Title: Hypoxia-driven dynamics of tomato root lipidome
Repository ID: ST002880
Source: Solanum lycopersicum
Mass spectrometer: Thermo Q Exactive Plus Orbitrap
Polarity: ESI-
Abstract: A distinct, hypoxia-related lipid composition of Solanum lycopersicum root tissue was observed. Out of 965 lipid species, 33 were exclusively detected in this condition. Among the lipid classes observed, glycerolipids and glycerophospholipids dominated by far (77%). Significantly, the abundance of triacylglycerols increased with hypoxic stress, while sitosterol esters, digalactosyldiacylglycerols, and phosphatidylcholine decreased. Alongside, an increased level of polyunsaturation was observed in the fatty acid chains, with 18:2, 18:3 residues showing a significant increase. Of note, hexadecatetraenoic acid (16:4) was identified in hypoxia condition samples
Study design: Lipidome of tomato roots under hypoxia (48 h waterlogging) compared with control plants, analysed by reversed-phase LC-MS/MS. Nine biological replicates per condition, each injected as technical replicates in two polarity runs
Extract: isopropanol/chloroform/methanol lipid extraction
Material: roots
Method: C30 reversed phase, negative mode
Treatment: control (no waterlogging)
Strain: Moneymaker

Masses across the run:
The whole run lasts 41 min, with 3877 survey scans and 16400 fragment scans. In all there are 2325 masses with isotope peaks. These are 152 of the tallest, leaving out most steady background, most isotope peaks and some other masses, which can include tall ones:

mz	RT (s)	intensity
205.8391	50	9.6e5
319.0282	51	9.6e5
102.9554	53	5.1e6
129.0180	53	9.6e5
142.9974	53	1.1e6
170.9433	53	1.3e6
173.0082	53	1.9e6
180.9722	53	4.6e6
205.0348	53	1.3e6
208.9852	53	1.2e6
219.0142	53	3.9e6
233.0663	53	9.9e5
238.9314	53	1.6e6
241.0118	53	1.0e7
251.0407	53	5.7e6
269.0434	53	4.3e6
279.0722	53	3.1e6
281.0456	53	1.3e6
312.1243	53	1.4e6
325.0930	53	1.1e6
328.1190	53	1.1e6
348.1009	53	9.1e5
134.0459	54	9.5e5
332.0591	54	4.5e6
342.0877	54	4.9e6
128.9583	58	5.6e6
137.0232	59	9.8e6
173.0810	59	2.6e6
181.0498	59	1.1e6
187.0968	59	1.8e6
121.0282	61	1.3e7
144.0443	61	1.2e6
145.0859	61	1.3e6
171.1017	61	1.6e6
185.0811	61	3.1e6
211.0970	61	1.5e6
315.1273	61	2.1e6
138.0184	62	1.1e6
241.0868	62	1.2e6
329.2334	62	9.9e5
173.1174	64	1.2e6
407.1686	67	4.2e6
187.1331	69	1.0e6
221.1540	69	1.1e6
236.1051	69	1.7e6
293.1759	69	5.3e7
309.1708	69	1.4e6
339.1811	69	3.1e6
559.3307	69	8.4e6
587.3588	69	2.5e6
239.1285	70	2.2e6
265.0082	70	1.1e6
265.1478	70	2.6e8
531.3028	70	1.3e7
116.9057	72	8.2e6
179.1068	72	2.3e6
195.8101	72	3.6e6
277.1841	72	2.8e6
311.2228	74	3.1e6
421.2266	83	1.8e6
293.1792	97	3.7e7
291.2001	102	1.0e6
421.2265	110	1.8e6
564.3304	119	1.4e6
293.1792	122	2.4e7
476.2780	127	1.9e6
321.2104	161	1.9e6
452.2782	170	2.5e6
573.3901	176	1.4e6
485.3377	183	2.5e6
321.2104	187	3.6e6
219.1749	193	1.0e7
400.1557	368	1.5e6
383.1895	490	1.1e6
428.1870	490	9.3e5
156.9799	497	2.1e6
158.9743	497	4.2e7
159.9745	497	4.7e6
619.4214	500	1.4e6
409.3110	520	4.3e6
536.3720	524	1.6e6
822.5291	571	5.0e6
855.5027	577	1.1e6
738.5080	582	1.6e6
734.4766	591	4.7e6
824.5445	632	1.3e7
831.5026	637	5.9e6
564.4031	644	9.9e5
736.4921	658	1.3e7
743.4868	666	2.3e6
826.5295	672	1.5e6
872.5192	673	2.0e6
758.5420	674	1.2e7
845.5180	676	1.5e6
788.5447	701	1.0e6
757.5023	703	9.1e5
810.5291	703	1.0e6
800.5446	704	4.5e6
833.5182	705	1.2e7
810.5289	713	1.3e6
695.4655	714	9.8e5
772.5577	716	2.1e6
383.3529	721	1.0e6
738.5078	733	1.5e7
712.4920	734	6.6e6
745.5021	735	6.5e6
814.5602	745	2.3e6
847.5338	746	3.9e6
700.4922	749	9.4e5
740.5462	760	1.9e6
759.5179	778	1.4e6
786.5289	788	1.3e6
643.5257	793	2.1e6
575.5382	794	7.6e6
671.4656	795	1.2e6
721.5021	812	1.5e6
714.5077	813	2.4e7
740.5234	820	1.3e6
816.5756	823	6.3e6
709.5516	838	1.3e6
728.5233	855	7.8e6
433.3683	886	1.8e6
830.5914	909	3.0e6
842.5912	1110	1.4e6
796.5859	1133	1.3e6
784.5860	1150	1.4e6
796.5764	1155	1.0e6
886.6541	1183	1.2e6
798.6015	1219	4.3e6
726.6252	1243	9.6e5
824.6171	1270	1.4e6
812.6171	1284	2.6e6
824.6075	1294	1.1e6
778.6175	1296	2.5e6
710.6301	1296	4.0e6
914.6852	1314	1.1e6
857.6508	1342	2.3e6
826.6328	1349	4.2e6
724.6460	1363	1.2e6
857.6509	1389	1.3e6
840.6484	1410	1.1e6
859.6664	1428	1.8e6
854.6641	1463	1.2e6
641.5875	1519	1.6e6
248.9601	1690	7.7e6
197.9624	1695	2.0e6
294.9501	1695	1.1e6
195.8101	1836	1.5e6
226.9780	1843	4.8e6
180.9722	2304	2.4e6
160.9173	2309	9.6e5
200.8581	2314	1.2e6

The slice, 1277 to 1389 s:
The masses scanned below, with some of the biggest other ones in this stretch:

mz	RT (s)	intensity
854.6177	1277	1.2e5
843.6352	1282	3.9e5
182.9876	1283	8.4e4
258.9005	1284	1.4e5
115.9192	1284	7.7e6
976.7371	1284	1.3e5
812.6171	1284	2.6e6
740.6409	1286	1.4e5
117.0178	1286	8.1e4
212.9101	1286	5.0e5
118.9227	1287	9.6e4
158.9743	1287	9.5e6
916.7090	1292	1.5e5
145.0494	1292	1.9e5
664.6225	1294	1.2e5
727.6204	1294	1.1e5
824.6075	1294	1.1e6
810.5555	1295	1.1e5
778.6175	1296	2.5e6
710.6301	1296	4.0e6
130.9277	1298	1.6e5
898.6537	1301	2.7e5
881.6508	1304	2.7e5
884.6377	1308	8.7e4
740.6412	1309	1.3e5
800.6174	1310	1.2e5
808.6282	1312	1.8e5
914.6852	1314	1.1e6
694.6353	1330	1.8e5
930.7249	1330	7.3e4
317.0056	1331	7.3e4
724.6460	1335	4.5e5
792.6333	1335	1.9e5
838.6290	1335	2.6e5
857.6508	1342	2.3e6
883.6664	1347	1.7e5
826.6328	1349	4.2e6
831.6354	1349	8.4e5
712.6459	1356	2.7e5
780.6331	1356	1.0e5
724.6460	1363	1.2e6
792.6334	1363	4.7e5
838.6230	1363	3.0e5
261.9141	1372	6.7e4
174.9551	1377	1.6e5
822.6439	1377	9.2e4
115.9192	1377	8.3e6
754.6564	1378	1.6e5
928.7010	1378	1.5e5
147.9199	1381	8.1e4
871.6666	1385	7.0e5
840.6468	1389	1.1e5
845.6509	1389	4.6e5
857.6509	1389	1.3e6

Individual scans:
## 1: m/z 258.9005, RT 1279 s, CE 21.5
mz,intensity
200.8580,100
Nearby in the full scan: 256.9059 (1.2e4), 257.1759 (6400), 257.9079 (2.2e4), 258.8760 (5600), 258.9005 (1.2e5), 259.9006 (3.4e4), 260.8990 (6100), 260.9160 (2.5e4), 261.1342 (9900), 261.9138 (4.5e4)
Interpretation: Likely inorganic or metal-containing ion. (p = 0.65)

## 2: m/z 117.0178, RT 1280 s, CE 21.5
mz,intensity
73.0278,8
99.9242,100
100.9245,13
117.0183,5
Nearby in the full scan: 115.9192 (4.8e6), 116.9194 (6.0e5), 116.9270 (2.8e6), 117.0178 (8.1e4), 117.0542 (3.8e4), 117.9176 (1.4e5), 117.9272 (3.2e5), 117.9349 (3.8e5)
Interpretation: Likely inorganic or metal-containing ion. (p = 0.80) The spectrum may be mixed.

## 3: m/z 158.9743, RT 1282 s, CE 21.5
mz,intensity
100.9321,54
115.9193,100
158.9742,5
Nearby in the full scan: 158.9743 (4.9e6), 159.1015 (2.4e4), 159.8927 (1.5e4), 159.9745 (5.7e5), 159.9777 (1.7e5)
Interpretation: Likely inorganic or metal-containing ion. (p = 0.80)

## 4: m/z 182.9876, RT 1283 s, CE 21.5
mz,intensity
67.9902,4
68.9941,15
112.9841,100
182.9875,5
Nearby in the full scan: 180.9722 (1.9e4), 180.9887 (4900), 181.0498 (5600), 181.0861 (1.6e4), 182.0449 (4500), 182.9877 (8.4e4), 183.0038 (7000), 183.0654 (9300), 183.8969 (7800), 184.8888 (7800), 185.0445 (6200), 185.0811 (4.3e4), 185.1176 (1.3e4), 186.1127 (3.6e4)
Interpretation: Likely inorganic or metal-containing ion. (p = 0.65)

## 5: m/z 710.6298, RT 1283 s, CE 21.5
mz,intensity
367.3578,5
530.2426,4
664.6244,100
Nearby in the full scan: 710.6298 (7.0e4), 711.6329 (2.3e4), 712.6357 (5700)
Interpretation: Ion formula probably C43H84NO6-. (p = 0.86).
Peaks: m/z 367.3578 C24H47O2-; m/z 664.6244 C42H82NO4- loss of CH2O2

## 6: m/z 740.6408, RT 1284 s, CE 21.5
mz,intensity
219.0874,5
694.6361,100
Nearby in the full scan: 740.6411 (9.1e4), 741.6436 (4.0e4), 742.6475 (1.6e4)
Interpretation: Ion formula C44H86NO7-; adduct and structure open. A better scan would help confirm this. (p = 0.98).
Peaks: m/z 219.0874 C9H15O6-; m/z 694.6361 C43H84NO5- loss of CH2O2

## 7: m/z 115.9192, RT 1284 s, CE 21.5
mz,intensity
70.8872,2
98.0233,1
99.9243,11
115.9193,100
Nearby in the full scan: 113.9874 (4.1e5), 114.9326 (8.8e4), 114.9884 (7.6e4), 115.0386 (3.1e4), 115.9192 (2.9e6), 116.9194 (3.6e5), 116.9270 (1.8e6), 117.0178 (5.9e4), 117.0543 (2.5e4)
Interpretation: Likely inorganic or metal-containing ion. A better scan would help confirm this. (p = 0.78)

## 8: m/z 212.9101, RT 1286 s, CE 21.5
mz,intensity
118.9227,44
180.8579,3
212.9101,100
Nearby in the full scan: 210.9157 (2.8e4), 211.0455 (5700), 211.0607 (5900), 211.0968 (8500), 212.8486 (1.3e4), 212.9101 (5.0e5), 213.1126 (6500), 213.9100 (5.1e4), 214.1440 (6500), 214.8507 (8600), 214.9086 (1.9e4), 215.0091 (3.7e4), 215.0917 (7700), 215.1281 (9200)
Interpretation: Likely inorganic or metal-containing ion. (p = 0.80)

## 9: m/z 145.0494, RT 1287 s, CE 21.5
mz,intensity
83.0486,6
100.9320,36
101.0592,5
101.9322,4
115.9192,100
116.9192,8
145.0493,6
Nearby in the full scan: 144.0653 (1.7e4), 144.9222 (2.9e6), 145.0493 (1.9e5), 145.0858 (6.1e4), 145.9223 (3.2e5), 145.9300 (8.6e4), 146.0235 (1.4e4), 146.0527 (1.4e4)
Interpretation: Likely inorganic or metal-containing ion. (p = 0.80) The spectrum may be mixed.

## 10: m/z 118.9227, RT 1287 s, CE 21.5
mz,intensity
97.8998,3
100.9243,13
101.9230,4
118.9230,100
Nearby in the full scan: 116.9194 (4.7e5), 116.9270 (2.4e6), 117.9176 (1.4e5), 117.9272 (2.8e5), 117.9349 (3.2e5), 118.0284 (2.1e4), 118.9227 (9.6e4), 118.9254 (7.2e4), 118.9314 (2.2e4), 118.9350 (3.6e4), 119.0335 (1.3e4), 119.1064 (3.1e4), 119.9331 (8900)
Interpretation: Likely inorganic or metal-containing ion. A better scan would help confirm this. (p = 0.78) The spectrum may be mixed.

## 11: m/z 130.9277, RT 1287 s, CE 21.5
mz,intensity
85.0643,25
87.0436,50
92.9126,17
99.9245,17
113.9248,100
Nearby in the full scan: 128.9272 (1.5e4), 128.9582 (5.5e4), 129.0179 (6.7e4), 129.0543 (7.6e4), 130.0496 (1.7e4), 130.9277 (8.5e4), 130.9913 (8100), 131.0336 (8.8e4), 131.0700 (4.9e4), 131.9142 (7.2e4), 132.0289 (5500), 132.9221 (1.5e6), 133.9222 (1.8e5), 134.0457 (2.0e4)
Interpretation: Likely inorganic or metal-containing ion. (p = 0.80) The spectrum may be mixed.

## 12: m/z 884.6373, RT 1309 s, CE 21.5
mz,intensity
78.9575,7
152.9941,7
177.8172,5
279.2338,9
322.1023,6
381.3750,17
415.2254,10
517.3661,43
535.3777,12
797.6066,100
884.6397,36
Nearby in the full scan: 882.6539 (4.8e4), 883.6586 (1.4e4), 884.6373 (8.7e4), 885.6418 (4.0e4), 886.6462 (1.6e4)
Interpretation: Ion formula C49H91NO10P-; adduct and structure open. (p = 0.97).
Peaks: m/z 415.2254 C21H36O6P-; m/z 517.3661 C28H54O6P-; m/z 535.3777 C28H56O7P-; m/z 797.6066 C46H86O8P- loss of C3H5NO2; m/z 884.6397 C49H91NO10P- precursor

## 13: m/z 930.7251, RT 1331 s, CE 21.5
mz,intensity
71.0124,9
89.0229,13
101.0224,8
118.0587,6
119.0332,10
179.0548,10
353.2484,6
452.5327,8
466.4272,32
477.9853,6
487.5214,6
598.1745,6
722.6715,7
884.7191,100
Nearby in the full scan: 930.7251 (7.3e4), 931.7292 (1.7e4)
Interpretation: Ion formula C52H100NO12-; adduct and structure open. (p = 0.98).
Peaks: m/z 353.2484 C24H33O2-; m/z 466.4272 C29H56NO3-; m/z 884.7191 C51H98NO10- loss of CH2O2

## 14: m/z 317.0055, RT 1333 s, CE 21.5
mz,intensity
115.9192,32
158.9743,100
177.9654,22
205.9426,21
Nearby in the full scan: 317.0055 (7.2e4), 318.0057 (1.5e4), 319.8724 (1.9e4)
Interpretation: Likely inorganic or metal-containing ion. (p = 0.65)

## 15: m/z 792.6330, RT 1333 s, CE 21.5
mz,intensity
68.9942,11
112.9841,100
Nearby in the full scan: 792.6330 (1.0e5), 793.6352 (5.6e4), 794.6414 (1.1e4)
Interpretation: Ion formula probably C45H87NNaO8-. Another ion of the same compound would help confirm this. Some main peaks are unassigned, so the spectrum may be mixed.

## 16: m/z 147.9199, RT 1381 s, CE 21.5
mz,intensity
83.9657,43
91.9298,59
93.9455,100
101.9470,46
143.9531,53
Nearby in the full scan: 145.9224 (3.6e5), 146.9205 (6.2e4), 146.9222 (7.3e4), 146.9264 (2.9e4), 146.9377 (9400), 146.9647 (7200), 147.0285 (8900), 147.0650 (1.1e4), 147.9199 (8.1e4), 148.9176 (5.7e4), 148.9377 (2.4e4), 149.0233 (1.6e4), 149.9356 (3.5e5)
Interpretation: Likely inorganic or metal-containing ion. (p = 0.65)

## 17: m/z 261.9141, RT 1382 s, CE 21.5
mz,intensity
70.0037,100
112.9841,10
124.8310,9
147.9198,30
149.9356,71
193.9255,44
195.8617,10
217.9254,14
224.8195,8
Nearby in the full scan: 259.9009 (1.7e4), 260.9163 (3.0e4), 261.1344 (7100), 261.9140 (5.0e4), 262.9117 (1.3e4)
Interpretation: Likely inorganic or metal-containing ion. (p = 0.80)

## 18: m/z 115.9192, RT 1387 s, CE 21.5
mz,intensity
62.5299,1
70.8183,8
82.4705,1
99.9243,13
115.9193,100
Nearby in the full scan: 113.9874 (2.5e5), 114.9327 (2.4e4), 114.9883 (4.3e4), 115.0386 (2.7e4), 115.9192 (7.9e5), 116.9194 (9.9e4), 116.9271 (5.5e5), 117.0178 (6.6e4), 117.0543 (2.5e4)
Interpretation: Likely inorganic or metal-containing ion. A better scan would help confirm this. (p = 0.78)

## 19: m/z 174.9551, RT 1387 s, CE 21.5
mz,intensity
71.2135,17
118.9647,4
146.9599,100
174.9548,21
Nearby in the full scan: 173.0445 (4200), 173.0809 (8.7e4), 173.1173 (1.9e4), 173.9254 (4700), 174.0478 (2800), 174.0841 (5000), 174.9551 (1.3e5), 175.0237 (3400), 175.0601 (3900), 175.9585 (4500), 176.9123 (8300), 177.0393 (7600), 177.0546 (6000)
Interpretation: Probably not a sample metabolite as such: calcium adduct ion, CaC3H3O6-. (p = 0.89)

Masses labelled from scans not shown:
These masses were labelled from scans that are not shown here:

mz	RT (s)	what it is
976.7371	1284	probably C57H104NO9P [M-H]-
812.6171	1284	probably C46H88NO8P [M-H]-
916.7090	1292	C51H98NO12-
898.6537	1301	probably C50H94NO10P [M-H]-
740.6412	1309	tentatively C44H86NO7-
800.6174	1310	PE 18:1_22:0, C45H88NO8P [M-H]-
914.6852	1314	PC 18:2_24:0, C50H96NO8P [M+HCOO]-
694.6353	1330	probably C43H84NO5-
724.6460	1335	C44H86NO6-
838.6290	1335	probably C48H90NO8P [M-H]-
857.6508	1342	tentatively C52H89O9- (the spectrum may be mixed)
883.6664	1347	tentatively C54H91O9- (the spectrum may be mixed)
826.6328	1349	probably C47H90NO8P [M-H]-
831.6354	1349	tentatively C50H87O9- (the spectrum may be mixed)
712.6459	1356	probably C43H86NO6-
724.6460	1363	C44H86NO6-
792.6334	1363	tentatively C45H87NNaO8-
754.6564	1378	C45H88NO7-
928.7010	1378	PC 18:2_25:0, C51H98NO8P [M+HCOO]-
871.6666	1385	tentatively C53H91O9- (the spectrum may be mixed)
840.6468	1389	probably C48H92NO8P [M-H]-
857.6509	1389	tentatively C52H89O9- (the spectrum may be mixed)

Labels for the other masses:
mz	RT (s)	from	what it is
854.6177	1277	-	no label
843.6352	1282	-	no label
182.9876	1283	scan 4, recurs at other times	probably an inorganic or metal-containing ion (perhaps background, or a peak's tail)
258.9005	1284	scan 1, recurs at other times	probably an inorganic or metal-containing ion (perhaps background, or a peak's tail)
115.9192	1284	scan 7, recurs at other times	probably an inorganic or metal-containing ion (perhaps background, or a peak's tail)
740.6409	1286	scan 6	probably C44H86NO7-
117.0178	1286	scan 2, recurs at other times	probably an inorganic or metal-containing ion (perhaps background, or a peak's tail)
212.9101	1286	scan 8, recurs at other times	probably an inorganic or metal-containing ion (perhaps background, or a peak's tail)
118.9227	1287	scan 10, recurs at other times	probably an inorganic or metal-containing ion (perhaps background, or a peak's tail)
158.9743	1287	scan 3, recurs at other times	probably an inorganic or metal-containing ion (perhaps background, or a peak's tail)
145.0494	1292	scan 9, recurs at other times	probably an inorganic or metal-containing ion (perhaps background, or a peak's tail)
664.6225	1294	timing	probably [M-H]- of the molecule that gives 710.6301 (tentatively C42H83NO4)
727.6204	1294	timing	probably [M+NO3]- of the molecule that gives 710.6301 (tentatively C42H83NO4)
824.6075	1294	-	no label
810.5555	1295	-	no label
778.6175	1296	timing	probably [M+HCOO+HCOONa]- of the molecule that gives 710.6301 (tentatively C42H83NO4)
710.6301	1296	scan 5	tentatively C43H84NO6-, which with 664.6225, 727.6204 and 778.6175 fits [M+HCOO]- of C42H83NO4
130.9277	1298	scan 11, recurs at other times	probably an inorganic or metal-containing ion (perhaps background, or a peak's tail)
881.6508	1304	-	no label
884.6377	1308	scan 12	C49H91NO10P-
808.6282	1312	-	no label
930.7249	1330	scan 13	C52H100NO12-
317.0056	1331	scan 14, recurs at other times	probably an inorganic or metal-containing ion (perhaps background, or a peak's tail)
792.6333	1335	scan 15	tentatively C45H87NNaO8- (the spectrum may be mixed)
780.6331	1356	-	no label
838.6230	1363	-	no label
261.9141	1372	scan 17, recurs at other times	probably an inorganic or metal-containing ion (perhaps background, or a peak's tail)
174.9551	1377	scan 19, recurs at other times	probably a calcium adduct ion (perhaps background, or a peak's tail)
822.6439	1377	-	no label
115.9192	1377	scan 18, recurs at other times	probably an inorganic or metal-containing ion (perhaps background, or a peak's tail)
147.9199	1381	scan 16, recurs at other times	probably an inorganic or metal-containing ion (perhaps background, or a peak's tail)
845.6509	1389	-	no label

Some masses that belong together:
- At 1296 s, 4 masses probably come from one molecule, C42H83NO4: 710.6301 [M+HCOO]-, 664.6225 [M-H]-, 727.6204 [M+NO3]- and 778.6175 [M+HCOO+HCOONa]-.